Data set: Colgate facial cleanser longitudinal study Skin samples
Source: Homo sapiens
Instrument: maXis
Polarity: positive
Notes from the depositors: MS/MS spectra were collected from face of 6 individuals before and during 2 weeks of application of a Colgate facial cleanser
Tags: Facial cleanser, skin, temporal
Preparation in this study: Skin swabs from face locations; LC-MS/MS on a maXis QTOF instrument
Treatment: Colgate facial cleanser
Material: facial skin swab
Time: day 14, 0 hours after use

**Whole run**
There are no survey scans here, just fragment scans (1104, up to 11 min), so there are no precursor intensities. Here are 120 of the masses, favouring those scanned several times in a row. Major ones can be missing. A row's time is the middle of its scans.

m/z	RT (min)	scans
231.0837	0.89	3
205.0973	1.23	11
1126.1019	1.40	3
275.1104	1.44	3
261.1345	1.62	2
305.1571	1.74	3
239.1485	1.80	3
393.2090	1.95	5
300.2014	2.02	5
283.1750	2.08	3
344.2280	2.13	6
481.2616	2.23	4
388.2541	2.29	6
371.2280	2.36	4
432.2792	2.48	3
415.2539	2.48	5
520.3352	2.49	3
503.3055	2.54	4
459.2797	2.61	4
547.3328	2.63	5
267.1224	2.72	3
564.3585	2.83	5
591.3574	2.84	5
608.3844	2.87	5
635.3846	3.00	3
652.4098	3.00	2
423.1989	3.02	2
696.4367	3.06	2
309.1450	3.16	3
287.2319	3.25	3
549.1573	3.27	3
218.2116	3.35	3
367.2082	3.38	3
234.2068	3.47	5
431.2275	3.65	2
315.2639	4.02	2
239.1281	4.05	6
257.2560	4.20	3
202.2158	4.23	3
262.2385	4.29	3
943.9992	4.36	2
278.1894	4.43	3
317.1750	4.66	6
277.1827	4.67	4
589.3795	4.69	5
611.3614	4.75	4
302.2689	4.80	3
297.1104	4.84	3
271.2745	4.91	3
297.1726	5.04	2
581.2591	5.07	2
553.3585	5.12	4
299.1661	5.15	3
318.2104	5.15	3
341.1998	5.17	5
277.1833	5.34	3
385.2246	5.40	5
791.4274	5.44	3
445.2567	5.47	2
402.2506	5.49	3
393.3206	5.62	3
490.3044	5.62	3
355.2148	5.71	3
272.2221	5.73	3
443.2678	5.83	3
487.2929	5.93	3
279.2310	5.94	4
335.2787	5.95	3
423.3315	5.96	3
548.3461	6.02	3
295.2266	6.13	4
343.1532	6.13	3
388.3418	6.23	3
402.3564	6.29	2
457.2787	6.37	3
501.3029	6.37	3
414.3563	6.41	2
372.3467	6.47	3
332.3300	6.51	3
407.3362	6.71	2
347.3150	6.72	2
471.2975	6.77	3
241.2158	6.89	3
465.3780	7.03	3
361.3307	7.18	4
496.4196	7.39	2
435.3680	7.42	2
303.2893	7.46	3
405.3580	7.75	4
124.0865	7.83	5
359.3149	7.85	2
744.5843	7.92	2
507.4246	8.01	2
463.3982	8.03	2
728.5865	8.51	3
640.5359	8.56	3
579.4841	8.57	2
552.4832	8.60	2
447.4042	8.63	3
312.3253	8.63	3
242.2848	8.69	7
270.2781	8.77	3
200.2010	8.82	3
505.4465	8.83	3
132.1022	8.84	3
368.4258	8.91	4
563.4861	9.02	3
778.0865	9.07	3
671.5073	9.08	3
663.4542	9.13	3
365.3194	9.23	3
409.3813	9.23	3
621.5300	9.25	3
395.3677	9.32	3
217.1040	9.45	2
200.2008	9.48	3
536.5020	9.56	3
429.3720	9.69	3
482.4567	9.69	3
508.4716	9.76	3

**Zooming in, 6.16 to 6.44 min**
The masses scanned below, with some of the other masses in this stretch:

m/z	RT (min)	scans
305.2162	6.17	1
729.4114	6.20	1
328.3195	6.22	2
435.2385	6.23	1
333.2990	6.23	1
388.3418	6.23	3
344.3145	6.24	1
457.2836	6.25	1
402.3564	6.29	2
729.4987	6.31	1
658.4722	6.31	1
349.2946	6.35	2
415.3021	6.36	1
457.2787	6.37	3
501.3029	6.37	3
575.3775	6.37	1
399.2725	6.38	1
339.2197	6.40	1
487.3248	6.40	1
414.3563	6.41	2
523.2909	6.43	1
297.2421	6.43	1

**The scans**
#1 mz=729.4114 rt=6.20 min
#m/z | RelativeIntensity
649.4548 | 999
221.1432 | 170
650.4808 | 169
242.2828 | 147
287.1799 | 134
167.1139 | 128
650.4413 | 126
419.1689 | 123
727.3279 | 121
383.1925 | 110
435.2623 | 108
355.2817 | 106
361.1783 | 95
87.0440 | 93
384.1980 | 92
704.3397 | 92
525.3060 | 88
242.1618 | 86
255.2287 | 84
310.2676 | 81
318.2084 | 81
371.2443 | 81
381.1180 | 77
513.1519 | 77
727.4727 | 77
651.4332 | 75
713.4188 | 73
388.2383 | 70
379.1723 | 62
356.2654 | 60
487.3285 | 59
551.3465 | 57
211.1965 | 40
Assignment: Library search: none. Formula: undetermined. Losses from the precursor: SO3 to 649.4548. Small ions: 87.0440 C4H7O2+.

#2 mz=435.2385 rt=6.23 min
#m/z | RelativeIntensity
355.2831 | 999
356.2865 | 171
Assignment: Tentatively 2-[2-(2-tridecoxyethoxy)ethoxy]ethyl hydrogen sulfate, CCCCCCCCCCCCCOCCOCCOCCOS(=O)(=O)O or a related isomer (C19H40O7S, [M+Na]+). Estimated probability 0.54. Likely class: Organic sulfuric acids and derivatives. Another ion of the same compound would help confirm this.
Peaks: 355.2831 = C19H40NaO4+ loss of SO3

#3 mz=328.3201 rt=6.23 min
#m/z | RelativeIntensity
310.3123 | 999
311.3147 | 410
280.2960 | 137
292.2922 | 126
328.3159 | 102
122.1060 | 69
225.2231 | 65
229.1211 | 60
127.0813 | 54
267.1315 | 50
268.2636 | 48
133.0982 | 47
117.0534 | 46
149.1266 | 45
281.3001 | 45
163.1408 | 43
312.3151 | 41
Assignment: C20H42NO2+; most likely C20H41NO2 as [M+H]+. No structure assigned. Estimated probability 0.72.
Peaks: 310.3123 = C20H40NO+ loss of H2O | 268.2636 = C17H34NO+ loss of C3H8O
Candidates for C20H41NO2 [M+H]+, with the chance of each: N,N-Dimethylsphingosine, CCCCCCCCCCCCCC=CC(O)C(CO)N(C)C: 12% | 2-(methylamino)nonadec-4-ene-1,3-diol, CCCCCCCCCCCCCCC=CC(O)C(CO)NC: 5% | none of these: 83%

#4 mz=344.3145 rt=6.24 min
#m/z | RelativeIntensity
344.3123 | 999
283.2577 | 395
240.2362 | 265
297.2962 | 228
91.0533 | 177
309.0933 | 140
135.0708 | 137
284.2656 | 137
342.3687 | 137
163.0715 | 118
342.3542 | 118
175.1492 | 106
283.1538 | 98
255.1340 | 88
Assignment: Tentative composition C20H42NO3+. This scan alone may not settle the call.

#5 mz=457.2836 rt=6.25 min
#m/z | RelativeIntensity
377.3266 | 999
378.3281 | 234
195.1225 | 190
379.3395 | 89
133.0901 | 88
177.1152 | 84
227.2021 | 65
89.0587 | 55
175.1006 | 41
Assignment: Tentatively CCCCCCCCCCCCCOCCOCCOCCOCCOS(=O)(=O)O or a related isomer (C21H44O8S, [M+H]+). This scan alone may not settle the call. Estimated probability 0.66.
Peaks: 377.3266 = C21H45O5+ loss of SO3 | 195.1225 = C8H19O5+ | 89.0587 = C4H9O2+

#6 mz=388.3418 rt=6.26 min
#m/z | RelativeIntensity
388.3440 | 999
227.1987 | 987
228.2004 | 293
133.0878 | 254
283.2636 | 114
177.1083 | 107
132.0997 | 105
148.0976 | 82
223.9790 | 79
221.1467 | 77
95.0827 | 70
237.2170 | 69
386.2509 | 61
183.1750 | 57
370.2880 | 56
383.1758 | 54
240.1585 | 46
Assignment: Tentatively 2-[bis(2-hydroxyethyl)amino]ethyl hexadecanoate, CCCCCCCCCCCCCCCC(=O)OCCN(CCO)CCO or a related isomer (C22H45NO4, [M+H]+). This scan alone may not settle the call. Estimated probability 0.66.
Peaks: 388.3440 = C22H46NO4+ precursor | 283.2636 = C18H35O2+ loss of C4H11NO2 | 227.1987 = C14H27O2+ loss of C8H19NO2 | 183.1750 = C12H23O+ | 148.0976 = C6H14NO3+

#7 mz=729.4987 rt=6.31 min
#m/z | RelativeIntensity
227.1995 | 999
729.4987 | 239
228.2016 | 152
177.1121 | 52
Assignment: [M+H]+ of C36H72O14; probably CCCCCCCCCCCC(=O)OCCOCCOCCOCCOCCOCCOCCOCCOCCOCCOCCOCCO or a near isomer. Estimated probability 0.73.
Peaks: 729.4987 = C36H73O14+ precursor | 227.1995 = C14H27O2+ | 177.1121 = C8H17O4+

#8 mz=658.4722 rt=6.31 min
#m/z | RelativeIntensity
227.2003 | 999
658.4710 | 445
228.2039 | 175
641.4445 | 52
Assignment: [M+NH4]+ of C32H64O12; probably CCCCCCCCCCCC(=O)OCCOCCOCCOCCOCCOCCOCCOCCOCCOCCO or a near isomer. Estimated probability 0.73. Likely class: Fatty Acyls.
Peaks: 658.4710 = C32H68NO12+ precursor | 641.4445 = C32H65O12+ loss of NH3 | 227.2003 = C14H27O2+

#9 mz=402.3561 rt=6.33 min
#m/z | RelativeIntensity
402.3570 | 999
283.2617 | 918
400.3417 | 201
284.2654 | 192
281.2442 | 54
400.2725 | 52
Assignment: Tentative composition C23H48NO4+. This scan alone may not settle the call. Estimated probability 0.76.
Peaks: 402.3570 = C23H48NO4+ precursor | 283.2617 = C18H35O2+ loss of C5H13NO2
Candidates, with the chance of each: 2-hexadecanoyloxyethyl-bis(2-hydroxyethyl)-methylazanium, CCCCCCCCCCCCCCCC(=O)OCC[N+](C)(CCO)CCO as [M]+: 35% | 2-[2-[2-(methylamino)ethoxy]ethoxy]ethyl hexadecanoate, CCCCCCCCCCCCCCCC(=O)OCCOCCOCCNC as [M+H]+: 4% | none of these: 61%

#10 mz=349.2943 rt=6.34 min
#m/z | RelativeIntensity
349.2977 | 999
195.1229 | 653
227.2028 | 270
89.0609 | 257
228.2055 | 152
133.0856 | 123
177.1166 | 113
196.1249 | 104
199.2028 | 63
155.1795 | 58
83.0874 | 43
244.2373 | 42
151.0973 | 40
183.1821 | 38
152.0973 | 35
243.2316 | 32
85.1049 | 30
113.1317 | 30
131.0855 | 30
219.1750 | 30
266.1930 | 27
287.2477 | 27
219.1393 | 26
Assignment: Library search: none. Formula: undetermined. Small ions: 155.1795 C11H23+, 89.0609 C4H9O2+. Possible markers: 89.0609 (polyethylene glycol unit).

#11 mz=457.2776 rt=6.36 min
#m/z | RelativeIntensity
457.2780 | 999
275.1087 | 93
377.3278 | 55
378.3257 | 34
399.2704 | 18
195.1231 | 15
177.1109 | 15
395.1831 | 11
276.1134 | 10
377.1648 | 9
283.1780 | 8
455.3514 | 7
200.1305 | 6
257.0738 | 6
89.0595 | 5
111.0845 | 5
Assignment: C22H42NaO8+; most likely C22H42O8 as [M+Na]+. No structure assigned. This scan alone may not settle the call. Estimated probability 0.83.
Peaks: 457.2780 = C22H42NaO8+ precursor | 275.1087 = C10H20NaO7+ loss of C12H22O | 195.1231 = C8H19O5+ | 177.1109 = C8H17O4+ | 89.0595 = C4H9O2+
Candidates for C22H42O8 [M+Na]+, with the chance of each: CCCCCCCCCCCC(=O)OCC(O)C1OCC(OCCO)C1OCCO: 39% | none of these: 61%

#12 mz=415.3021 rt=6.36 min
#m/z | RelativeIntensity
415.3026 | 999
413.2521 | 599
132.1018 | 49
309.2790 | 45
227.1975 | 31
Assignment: Tentative composition C21H44NaO6+. Another ion of the same compound would help confirm this.

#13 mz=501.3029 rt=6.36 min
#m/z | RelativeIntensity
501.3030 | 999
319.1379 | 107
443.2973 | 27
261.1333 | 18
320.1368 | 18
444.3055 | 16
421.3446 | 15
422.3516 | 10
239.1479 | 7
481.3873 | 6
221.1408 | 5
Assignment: [M+Na]+ of C24H46O9; probably CCCCCCCCCCCC(=O)OCCOCCOCCOCCOCCOCC(=O)O or a near isomer. Estimated probability 0.72. Likely class: Carboxylic acids and derivatives.
Peaks: 501.3030 = C24H46NaO9+ precursor | 261.1333 = C12H21O6+ | 239.1479 = C10H23O6+

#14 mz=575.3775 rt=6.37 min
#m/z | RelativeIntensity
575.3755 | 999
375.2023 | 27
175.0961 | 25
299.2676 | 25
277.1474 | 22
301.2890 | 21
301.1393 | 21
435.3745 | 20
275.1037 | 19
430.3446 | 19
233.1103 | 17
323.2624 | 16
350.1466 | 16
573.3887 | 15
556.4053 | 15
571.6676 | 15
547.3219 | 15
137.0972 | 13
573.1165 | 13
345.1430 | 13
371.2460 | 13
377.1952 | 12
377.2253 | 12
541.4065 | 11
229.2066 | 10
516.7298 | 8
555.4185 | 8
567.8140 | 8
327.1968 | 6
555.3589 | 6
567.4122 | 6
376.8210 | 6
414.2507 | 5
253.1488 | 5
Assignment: Ion formula C28H56NaO10+; adduct and structure open. Another ion of the same compound would help confirm this.

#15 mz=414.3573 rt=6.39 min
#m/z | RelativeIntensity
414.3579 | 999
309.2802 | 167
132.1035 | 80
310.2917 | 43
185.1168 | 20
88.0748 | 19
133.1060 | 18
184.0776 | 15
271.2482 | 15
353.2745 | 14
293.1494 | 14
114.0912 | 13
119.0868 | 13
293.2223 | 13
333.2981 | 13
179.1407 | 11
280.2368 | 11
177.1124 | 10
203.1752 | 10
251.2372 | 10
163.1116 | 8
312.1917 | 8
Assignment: Tentative composition C24H48NO4+. Estimated probability 0.82.
Peaks: 414.3579 = C24H48NO4+ precursor | 333.2981 = C19H41O4+ loss of C5H7N | 309.2802 = C20H37O2+ loss of C4H11NO2 | 251.2372 = C17H31O+ loss of C7H17NO3 | 185.1168 = C10H17O3+ | 163.1116 = C11H15O+ | 114.0912 = C6H12NO+ | 88.0748 = C4H10NO+

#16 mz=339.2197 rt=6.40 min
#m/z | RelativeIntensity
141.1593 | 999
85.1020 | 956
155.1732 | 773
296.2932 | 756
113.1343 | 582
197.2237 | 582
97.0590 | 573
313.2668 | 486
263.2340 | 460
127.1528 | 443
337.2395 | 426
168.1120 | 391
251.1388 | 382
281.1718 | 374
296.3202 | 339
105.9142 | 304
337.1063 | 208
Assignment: Tentative composition C16H35O5S+. This scan alone may not settle the call. Some main peaks are unassigned, so the spectrum may be mixed.

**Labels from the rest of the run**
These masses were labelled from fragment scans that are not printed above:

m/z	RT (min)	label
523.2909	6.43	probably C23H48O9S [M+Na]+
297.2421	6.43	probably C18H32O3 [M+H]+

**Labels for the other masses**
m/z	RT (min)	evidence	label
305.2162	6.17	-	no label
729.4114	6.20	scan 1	no label
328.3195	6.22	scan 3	probably C20H41NO2 [M+H]+
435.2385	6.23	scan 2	tentatively 2-[2-(2-tridecoxyethoxy)ethoxy]ethyl hydrogen sulfate or an isomer, C19H40O7S [M+Na]+, usually a lab contaminant
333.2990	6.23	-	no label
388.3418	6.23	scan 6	tentatively 2-[bis(2-hydroxyethyl)amino]ethyl hexadecanoate or an isomer, C22H45NO4 [M+H]+, usually a lab contaminant
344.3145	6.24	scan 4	tentatively C20H42NO3+
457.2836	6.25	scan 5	tentatively CCCCCCCCCCCCCOCCOCCOCCOCCOS(=O)(=O)O or an isomer, C21H44O8S [M+H]+, usually a lab contaminant
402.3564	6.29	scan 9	tentatively C23H48NO4+
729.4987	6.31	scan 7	likely CCCCCCCCCCCC(=O)OCCOCCOCCOCCOCCOCCOCCOCCOCCOCCOCCOCCO or an isomer, C36H72O14 [M+H]+, usually a lab contaminant
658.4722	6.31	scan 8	likely CCCCCCCCCCCC(=O)OCCOCCOCCOCCOCCOCCOCCOCCOCCOCCO or an isomer, C32H64O12 [M+NH4]+, usually a lab contaminant
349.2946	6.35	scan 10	no label
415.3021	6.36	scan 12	tentatively C21H44NaO6+
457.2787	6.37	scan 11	probably C22H42O8 [M+Na]+
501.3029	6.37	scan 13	likely CCCCCCCCCCCC(=O)OCCOCCOCCOCCOCCOCC(=O)O or an isomer, C24H46O9 [M+Na]+, usually a lab contaminant
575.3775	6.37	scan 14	probably C28H56NaO10+
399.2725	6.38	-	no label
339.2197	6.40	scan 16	tentatively C16H35O5S+ (the spectrum may be mixed)
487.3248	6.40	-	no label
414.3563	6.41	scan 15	tentatively C24H48NO4+